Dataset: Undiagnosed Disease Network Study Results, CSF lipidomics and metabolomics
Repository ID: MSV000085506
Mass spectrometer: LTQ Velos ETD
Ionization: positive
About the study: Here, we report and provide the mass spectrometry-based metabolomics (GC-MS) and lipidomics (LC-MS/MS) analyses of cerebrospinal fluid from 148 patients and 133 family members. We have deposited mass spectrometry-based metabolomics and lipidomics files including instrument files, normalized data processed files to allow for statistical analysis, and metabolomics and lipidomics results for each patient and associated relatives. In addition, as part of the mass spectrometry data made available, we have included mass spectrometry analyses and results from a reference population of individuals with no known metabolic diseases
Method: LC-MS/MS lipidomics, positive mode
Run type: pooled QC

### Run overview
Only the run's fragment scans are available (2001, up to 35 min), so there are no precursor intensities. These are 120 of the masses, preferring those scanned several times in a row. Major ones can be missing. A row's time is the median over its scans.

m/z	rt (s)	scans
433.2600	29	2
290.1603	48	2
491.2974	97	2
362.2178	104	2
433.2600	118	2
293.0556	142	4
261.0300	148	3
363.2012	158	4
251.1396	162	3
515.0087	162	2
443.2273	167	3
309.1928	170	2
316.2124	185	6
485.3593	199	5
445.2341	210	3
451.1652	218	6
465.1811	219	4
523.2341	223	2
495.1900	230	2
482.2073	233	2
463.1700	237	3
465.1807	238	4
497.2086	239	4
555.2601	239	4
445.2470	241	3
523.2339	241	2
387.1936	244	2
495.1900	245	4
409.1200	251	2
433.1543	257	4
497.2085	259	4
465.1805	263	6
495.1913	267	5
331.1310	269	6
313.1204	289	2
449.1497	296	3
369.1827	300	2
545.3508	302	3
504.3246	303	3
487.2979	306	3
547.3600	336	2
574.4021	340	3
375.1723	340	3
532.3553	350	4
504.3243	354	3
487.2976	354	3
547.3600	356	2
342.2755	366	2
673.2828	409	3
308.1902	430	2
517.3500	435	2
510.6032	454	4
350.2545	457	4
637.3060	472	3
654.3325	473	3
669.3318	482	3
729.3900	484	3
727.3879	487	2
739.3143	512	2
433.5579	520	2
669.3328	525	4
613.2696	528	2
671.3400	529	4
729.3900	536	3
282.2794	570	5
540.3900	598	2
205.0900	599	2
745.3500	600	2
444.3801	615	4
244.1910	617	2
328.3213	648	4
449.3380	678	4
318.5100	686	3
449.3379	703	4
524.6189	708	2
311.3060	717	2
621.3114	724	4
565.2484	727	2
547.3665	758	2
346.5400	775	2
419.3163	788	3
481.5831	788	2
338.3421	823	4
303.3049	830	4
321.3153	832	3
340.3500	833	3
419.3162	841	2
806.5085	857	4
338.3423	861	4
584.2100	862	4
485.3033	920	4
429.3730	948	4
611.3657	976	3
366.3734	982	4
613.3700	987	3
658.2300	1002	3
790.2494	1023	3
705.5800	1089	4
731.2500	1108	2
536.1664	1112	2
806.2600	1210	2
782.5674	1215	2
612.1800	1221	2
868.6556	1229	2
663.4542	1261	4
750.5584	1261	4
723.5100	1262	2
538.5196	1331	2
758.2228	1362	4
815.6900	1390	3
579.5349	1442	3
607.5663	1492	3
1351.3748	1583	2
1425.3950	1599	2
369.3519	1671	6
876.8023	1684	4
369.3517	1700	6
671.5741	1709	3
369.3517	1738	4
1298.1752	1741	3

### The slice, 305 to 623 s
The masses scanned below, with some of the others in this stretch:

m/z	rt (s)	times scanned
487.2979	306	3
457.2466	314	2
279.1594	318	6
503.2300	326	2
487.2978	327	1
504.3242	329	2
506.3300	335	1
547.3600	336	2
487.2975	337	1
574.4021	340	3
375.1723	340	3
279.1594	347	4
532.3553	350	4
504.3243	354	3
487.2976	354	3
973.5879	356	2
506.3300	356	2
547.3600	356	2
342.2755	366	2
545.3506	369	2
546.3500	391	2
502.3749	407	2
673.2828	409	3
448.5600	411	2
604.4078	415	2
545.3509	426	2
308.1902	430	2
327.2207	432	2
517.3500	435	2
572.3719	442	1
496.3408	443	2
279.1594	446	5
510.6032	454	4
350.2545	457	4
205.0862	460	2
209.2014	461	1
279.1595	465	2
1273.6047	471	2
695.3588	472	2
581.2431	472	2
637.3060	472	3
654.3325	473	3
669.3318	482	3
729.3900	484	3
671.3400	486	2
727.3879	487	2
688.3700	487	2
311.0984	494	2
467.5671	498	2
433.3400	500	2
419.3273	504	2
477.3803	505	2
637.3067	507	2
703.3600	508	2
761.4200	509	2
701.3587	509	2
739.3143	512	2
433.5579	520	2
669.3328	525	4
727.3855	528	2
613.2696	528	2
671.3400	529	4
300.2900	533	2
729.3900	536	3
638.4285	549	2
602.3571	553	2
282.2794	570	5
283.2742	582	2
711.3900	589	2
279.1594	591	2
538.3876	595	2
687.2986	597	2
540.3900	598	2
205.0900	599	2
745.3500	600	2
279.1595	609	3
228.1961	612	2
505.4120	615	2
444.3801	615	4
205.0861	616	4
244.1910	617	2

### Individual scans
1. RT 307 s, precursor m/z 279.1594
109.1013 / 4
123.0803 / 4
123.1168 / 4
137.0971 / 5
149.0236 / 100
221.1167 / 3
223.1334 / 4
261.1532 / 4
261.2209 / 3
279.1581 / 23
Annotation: Tentatively Dibutyl phthalate, CCCCOC(=O)c1ccccc1C(=O)OCCCC or a related isomer (C16H22O4, [M+H]+). Likely class: Benzene and substituted derivatives.
Fragment ions: m/z 279.1581 precursor | m/z 149.0236 C8H5O3+ | m/z 137.0971 C9H13O+ | m/z 123.0803 C8H11O+

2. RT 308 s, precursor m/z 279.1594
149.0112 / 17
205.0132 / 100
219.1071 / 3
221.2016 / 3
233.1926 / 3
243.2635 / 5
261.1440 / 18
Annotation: Composition C16H23O4+; not identified further. A better scan would help confirm this. Some main peaks are unassigned, so the spectrum may be mixed.

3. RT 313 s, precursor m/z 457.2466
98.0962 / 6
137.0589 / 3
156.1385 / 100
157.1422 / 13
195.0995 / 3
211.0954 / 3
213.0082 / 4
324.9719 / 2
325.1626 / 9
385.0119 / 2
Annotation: Small ions: 156.1385 C9H18NO+, 98.0962 C6H12N+.

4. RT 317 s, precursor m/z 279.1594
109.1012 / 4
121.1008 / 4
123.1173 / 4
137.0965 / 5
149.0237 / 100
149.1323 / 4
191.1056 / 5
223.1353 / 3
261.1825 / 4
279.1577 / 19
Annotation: Likely formula C16H22O4 ([M+H]+, ion C16H23O4+).
Fragment ions: m/z 279.1577 precursor | m/z 149.0237 C8H5O3+ | m/z 137.0965 C9H13O+ | m/z 123.1173 C9H15+ | m/z 109.1012 C8H13+

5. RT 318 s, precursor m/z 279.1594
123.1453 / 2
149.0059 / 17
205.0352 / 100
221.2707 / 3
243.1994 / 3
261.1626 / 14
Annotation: Composition C16H23O4+; not identified further. A better scan would help confirm this. Some main peaks are unassigned, so the spectrum may be mixed.

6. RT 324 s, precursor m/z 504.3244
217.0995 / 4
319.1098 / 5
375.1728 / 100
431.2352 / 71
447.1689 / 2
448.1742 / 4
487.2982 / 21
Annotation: Ion formula probably C29H47NO4P+.
Possible structures for C29H43O4P [M+NH4]+ (probability): CC(C)(C)c1cc2c(c(C(C)(C)C)c1)OP(=O)(O)Oc1c(cc(C(C)(C)C)cc1C(C)(C)C)C2, p=0.47 | not listed, p=0.53
Fragment ions: m/z 487.2982 C29H44O4P+ | m/z 431.2352 C25H36O4P+ | m/z 375.1728 C21H28O4P+ | m/z 319.1098 C17H20O4P+ | m/z 217.0995 C10H18O3P+

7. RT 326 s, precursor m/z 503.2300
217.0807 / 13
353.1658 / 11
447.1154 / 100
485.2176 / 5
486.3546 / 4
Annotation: Ion formula probably C28H31N4O5+. A better scan would help confirm this. Some main peaks are unassigned, so the spectrum may be mixed.

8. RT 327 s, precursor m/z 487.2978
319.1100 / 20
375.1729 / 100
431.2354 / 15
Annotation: Tentatively CC(C)(C)c1cc2c(c(C(C)(C)C)c1)OP(=O)(O)Oc1c(cc(C(C)(C)C)cc1C(C)(C)C)C2 (C29H43O4P, [M+H]+).
Possible structures for C29H43O4P [M+H]+ (probability): CC(C)(C)c1cc2c(c(C(C)(C)C)c1)OP(=O)(O)Oc1c(cc(C(C)(C)C)cc1C(C)(C)C)C2, p=0.54 | CC(C)(C)c1ccc2c(C(C)(C)C)c1Cc1c(C(C)(C)C)ccc(c1C(C)(C)C)OP(=O)(O)O2, p=0.04 | COP1(=O)Oc2c(cc(C(C)(C)C)cc2C(C)(C)C)-c2cc(C(C)(C)C)cc(C(C)(C)C)c2O1, p=0.04 | CC(C)(C)c1cc2c(c(C(C)(C)C)c1)Cc1c(cc(C(C)(C)C)cc1C(C)(C)C)OP(=O)(O)O2, p=0.04 | not listed, p=0.34
Fragment ions: m/z 431.2354 C25H36O4P+ | m/z 375.1729 C21H28O4P+ | m/z 319.1100 C17H20O4P+

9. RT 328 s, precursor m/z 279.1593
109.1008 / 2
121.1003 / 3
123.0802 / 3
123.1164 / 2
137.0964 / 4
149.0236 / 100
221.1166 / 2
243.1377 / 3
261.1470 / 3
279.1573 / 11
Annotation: Likely formula C16H22O4 ([M+H]+, ion C16H23O4+). Likely class: Benzene and substituted derivatives.
Fragment ions: m/z 279.1573 precursor | m/z 149.0236 C8H5O3+ | m/z 137.0964 C9H13O+

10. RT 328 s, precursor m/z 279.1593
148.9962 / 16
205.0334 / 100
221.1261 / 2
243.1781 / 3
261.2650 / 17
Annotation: Composition C16H23O4+; not identified further. A better scan would help confirm this. Some main peaks are unassigned, so the spectrum may be mixed.

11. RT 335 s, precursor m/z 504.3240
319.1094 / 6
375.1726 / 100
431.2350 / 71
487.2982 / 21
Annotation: Elutes with scan 8, and the two masses fit one molecule, C29H43O4P, as [M+H]+ there and [M+NH4]+ here. So this ion is probably C29H47NO4P+.
Possible structures for C29H43O4P [M+NH4]+ (probability): CC(C)(C)c1cc2c(c(C(C)(C)C)c1)OP(=O)(O)Oc1c(cc(C(C)(C)C)cc1C(C)(C)C)C2, p=0.47 | not listed, p=0.53
Fragment ions: m/z 487.2982 C29H44O4P+ | m/z 431.2350 C25H36O4P+ | m/z 375.1726 C21H28O4P+ | m/z 319.1094 C17H20O4P+

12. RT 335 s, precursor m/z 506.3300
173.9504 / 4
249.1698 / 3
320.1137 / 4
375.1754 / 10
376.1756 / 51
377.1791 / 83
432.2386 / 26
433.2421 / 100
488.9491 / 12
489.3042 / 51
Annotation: Ion formula probably C29H47NO4P+. What was isolated is the M+2 isotope of that ion.

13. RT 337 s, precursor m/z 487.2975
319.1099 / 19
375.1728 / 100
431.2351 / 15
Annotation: Tentatively CC(C)(C)c1cc2c(c(C(C)(C)C)c1)OP(=O)(O)Oc1c(cc(C(C)(C)C)cc1C(C)(C)C)C2 (C29H43O4P, [M+H]+). Likely class: Organic phosphoric acids and derivatives.
Possible structures for C29H43O4P [M+H]+ (probability): CC(C)(C)c1cc2c(c(C(C)(C)C)c1)OP(=O)(O)Oc1c(cc(C(C)(C)C)cc1C(C)(C)C)C2, p=0.54 | CC(C)(C)c1ccc2c(C(C)(C)C)c1Cc1c(C(C)(C)C)ccc(c1C(C)(C)C)OP(=O)(O)O2, p=0.04 | COP1(=O)Oc2c(cc(C(C)(C)C)cc2C(C)(C)C)-c2cc(C(C)(C)C)cc(C(C)(C)C)c2O1, p=0.04 | CC(C)(C)c1cc2c(c(C(C)(C)C)c1)Cc1c(cc(C(C)(C)C)cc1C(C)(C)C)OP(=O)(O)O2, p=0.04 | not listed, p=0.34
Fragment ions: m/z 431.2351 C25H36O4P+ | m/z 375.1728 C21H28O4P+ | m/z 319.1099 C17H20O4P+

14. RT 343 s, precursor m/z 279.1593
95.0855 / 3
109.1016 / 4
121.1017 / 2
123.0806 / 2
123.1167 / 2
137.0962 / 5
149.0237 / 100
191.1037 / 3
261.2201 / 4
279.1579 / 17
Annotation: Tentatively Dibutyl phthalate, CCCCOC(=O)c1ccccc1C(=O)OCCCC or a related isomer (C16H22O4, [M+H]+). Likely class: Benzene and substituted derivatives.
Fragment ions: m/z 279.1579 precursor | m/z 149.0237 C8H5O3+ | m/z 137.0962 C9H13O+ | m/z 109.1016 C8H13+

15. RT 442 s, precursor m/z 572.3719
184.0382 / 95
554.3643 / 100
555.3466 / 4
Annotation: Composition C30H55NO7P+; not identified further. A better scan would help confirm this.

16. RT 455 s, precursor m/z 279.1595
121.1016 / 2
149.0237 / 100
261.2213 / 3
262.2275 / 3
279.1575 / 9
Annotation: Likely formula C16H22O4 ([M+H]+, ion C16H23O4+). Likely class: Benzene and substituted derivatives. A better scan would help confirm this.
Possible structures for C16H22O4 [M+H]+ (probability): Dibutyl phthalate, CCCCOC(=O)c1ccccc1C(=O)OCCCC, p=0.47 | Diisobutyl phthalate, CC(C)COC(=O)c1ccccc1C(=O)OCC(C)C, p=0.06 | Octyl hydrogen phthalate, CCCCCCCCOC(=O)c1ccccc1C(=O)O, p=0.04 | not listed, p=0.43
Fragment ions: m/z 279.1575 precursor | m/z 149.0237 C8H5O3+

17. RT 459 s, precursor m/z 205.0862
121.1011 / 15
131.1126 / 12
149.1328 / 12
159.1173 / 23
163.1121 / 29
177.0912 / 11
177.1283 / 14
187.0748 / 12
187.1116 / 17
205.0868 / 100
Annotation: Ion formula probably C12H13O3+. A better scan would help confirm this.

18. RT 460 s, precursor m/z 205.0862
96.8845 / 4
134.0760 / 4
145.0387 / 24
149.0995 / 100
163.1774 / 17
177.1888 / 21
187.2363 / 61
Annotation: Ion formula probably C12H13O3+. A better scan would help confirm this. Some main peaks are unassigned, so the spectrum may be mixed.

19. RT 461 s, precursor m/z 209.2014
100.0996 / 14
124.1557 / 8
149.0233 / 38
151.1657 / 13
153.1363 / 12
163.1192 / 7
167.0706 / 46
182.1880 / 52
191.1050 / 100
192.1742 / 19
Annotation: Precursor loses NH3 to 192.1742.

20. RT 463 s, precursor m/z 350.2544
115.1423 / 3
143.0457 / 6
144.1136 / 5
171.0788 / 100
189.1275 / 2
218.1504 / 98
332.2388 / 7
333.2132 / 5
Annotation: Small ions: 144.1136 C6H14N3O+, 143.0457 C5H7N2O3+.

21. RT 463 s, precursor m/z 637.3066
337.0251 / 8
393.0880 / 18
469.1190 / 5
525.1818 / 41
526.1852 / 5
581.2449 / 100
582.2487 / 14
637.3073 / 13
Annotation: Ion formula probably C33H51O8P2+.
Possible structures for C33H50O8P2 [M+H]+ (probability): CC(C)(C)c1ccc(OP2(=O)OCC3(CO2)COP(=O)(Oc2ccc(C(C)(C)C)cc2C(C)(C)C)OC3)c(C(C)(C)C)c1, p=0.47 | not listed, p=0.53
Fragment ions: m/z 637.3073 precursor | m/z 581.2449 C29H43O8P2+ | m/z 525.1818 C25H35O8P2+ | m/z 469.1190 C21H27O8P2+ | m/z 393.0880 C15H23O8P2+ | m/z 337.0251 C11H15O8P2+

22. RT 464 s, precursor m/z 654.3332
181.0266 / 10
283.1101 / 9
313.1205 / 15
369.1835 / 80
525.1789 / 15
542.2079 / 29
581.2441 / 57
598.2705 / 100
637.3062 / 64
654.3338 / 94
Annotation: Ion formula probably C33H54NO8P2+. A better scan would help confirm this.
Fragment ions: m/z 654.3338 precursor | m/z 637.3062 C33H51O8P2+ | m/z 598.2705 C29H46NO8P2+ | m/z 581.2441 C29H43O8P2+ | m/z 542.2079 C25H38NO8P2+ | m/z 525.1789 C25H35O8P2+ | m/z 369.1835 C19H30O5P+ | m/z 313.1205 C15H22O5P+ | m/z 283.1101 C14H20O4P+ | m/z 181.0266 C5H10O5P+

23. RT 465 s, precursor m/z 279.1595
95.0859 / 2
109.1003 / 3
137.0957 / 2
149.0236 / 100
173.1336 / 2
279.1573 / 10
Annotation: Tentatively Dibutyl phthalate, CCCCOC(=O)c1ccccc1C(=O)OCCCC or a related isomer (C16H22O4, [M+H]+). Likely class: Benzene and substituted derivatives.
Fragment ions: m/z 279.1573 precursor | m/z 149.0236 C8H5O3+

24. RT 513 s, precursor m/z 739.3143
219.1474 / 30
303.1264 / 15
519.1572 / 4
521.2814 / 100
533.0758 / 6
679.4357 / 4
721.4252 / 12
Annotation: Ion formula probably C35H58KO10P2+. This ion alone may not settle the call.

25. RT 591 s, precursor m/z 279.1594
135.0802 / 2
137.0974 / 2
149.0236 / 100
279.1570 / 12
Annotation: Tentatively Dibutyl phthalate, CCCCOC(=O)c1ccccc1C(=O)OCCCC or a related isomer (C16H22O4, [M+H]+). Likely class: Benzene and substituted derivatives.
Fragment ions: m/z 279.1570 precursor | m/z 149.0236 C8H5O3+

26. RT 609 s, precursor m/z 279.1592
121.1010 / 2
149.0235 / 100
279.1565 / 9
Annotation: Tentatively Dibutyl phthalate, CCCCOC(=O)c1ccccc1C(=O)OCCCC or a related isomer (C16H22O4, [M+H]+). Likely class: Benzene and substituted derivatives.
Fragment ions: m/z 279.1565 precursor | m/z 149.0235 C8H5O3+

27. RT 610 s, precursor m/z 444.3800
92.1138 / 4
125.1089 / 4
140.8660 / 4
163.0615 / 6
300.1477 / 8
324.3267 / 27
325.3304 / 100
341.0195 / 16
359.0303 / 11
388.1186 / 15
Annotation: Likely siloxane background ion. A better scan would help confirm this.

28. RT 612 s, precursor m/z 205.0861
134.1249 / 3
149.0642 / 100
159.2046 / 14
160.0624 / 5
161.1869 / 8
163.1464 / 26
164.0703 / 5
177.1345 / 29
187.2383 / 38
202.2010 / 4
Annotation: Ion formula probably C12H13O3+. A better scan would help confirm this. Some main peaks are unassigned, so the spectrum may be mixed.

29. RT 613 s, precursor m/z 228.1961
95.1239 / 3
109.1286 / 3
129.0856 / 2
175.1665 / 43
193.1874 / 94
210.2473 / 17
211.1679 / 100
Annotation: Ion formula probably C13H26NO2+. A better scan would help confirm this. Some main peaks are unassigned, so the spectrum may be mixed.

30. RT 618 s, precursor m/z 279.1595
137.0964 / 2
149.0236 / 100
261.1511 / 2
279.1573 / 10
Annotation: Likely formula C16H22O4 ([M+H]+, ion C16H23O4+). Likely class: Benzene and substituted derivatives.
Fragment ions: m/z 279.1573 precursor | m/z 149.0236 C8H5O3+

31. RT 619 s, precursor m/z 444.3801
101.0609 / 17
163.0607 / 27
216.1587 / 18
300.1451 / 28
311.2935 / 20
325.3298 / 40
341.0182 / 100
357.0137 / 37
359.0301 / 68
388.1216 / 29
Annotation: Likely siloxane background ion.

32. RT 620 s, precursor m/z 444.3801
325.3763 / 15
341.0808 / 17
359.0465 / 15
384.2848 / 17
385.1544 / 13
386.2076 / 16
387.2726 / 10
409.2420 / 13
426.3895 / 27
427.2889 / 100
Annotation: Likely siloxane background ion. A better scan would help confirm this.

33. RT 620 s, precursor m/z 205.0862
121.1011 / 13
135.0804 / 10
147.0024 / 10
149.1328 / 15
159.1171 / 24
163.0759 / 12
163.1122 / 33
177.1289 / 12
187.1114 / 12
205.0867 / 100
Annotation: Ion formula probably C12H13O3+. A better scan would help confirm this.

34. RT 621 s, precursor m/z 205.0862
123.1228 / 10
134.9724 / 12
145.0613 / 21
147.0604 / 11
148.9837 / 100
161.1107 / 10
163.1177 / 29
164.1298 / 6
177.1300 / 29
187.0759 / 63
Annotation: Ion formula probably C12H13O3+. Some main peaks are unassigned, so the spectrum may be mixed.

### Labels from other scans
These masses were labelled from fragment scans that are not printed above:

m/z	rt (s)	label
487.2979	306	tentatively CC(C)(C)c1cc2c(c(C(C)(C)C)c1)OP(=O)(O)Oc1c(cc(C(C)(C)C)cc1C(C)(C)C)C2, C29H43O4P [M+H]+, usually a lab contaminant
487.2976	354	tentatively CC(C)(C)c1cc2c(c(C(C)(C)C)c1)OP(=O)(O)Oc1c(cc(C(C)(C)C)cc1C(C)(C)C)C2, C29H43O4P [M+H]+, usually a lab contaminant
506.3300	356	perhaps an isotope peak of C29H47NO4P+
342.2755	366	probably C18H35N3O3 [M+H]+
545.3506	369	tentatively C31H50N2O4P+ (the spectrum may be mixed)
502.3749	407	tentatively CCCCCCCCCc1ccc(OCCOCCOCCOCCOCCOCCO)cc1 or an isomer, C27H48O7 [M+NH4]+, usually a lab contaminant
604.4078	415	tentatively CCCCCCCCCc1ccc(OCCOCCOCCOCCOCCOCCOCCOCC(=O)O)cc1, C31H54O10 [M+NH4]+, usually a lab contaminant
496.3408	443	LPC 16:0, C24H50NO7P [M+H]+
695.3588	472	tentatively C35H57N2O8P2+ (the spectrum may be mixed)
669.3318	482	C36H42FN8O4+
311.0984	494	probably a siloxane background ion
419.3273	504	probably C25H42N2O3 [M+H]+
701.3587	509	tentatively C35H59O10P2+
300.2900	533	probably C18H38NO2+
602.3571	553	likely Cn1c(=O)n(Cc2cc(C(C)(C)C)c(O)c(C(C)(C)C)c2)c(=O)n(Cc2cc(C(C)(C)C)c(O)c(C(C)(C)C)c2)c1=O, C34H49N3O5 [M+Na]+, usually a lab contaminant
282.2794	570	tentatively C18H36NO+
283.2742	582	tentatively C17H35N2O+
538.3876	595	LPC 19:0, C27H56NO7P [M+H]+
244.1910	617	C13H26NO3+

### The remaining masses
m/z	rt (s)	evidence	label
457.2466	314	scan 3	unknown
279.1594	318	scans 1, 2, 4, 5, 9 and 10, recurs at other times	tentatively Dibutyl phthalate or an isomer, C16H22O4 [M+H]+, usually a lab contaminant (perhaps background, or a peak's tail)
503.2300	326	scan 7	tentatively C28H31N4O5+ (the spectrum may be mixed)
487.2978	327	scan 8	tentatively CC(C)(C)c1cc2c(c(C(C)(C)C)c1)OP(=O)(O)Oc1c(cc(C(C)(C)C)cc1C(C)(C)C)C2, C29H43O4P [M+H]+, usually a lab contaminant
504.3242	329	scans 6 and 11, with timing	probably [M+NH4]+ of the molecule that gives 487.2978 (C29H43O4P), usually a lab contaminant
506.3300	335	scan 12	perhaps an isotope peak of C29H47NO4P+
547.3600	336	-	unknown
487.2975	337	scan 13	tentatively CC(C)(C)c1cc2c(c(C(C)(C)C)c1)OP(=O)(O)Oc1c(cc(C(C)(C)C)cc1C(C)(C)C)C2, C29H43O4P [M+H]+, usually a lab contaminant
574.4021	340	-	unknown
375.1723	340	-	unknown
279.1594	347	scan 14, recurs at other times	tentatively Dibutyl phthalate or an isomer, C16H22O4 [M+H]+, usually a lab contaminant (perhaps background, or a peak's tail)
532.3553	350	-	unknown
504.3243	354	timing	probably [M+NH4]+ of the molecule that gives 487.2976 (C29H43O4P), usually a lab contaminant
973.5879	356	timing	probably [2M+H]+ of the molecule that gives 487.2976 (C29H43O4P), usually a lab contaminant
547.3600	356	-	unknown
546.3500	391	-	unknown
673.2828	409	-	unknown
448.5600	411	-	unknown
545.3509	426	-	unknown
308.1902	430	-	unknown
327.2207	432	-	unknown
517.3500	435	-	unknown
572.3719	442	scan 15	probably C30H55NO7P+
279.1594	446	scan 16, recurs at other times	probably C16H22O4 [M+H]+ (perhaps background, or a peak's tail)
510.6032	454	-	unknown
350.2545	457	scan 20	unknown
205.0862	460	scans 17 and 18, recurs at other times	tentatively C12H13O3+ (perhaps background, or a peak's tail)
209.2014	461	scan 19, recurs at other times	unknown (perhaps background, or a peak's tail)
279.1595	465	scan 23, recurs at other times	tentatively Dibutyl phthalate or an isomer, C16H22O4 [M+H]+, usually a lab contaminant (perhaps background, or a peak's tail)
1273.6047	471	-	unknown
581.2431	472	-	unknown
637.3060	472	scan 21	tentatively C33H51O8P2+
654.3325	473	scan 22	tentatively C33H54NO8P2+
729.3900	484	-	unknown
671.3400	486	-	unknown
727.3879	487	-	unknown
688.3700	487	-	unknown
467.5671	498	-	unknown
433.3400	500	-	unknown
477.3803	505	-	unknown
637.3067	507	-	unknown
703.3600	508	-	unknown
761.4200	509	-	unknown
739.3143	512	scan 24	tentatively C35H58KO10P2+
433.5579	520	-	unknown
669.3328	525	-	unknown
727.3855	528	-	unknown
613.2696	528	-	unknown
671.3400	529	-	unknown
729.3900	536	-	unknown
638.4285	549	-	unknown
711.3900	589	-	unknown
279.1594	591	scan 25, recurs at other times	tentatively Dibutyl phthalate or an isomer, C16H22O4 [M+H]+, usually a lab contaminant (perhaps background, or a peak's tail)
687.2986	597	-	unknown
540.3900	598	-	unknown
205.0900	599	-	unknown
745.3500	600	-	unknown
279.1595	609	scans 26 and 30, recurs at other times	tentatively Dibutyl phthalate or an isomer, C16H22O4 [M+H]+, usually a lab contaminant (perhaps background, or a peak's tail)
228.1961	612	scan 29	tentatively C13H26NO2+ (the spectrum may be mixed)
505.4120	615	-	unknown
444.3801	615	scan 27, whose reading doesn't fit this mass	unknown
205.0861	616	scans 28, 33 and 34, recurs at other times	tentatively C12H13O3+ (the spectrum may be mixed) (perhaps background, or a peak's tail)

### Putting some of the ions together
- At 327 s, 2 masses probably come from one molecule, tentatively CC(C)(C)c1cc2c(c(C(C)(C)C)c1)OP(=O)(O)Oc1c(cc(C(C)(C)C)cc1C(C)(C)C)C2 (C29H43O4P), usually a lab contaminant: 487.2978 [M+H]+ and 504.3242 [M+NH4]+.
- At 354 s, 3 masses probably come from one molecule, tentatively CC(C)(C)c1cc2c(c(C(C)(C)C)c1)OP(=O)(O)Oc1c(cc(C(C)(C)C)cc1C(C)(C)C)C2 (C29H43O4P), usually a lab contaminant: 487.2976 [M+H]+, 504.3243 [M+NH4]+ and 973.5879 [2M+H]+.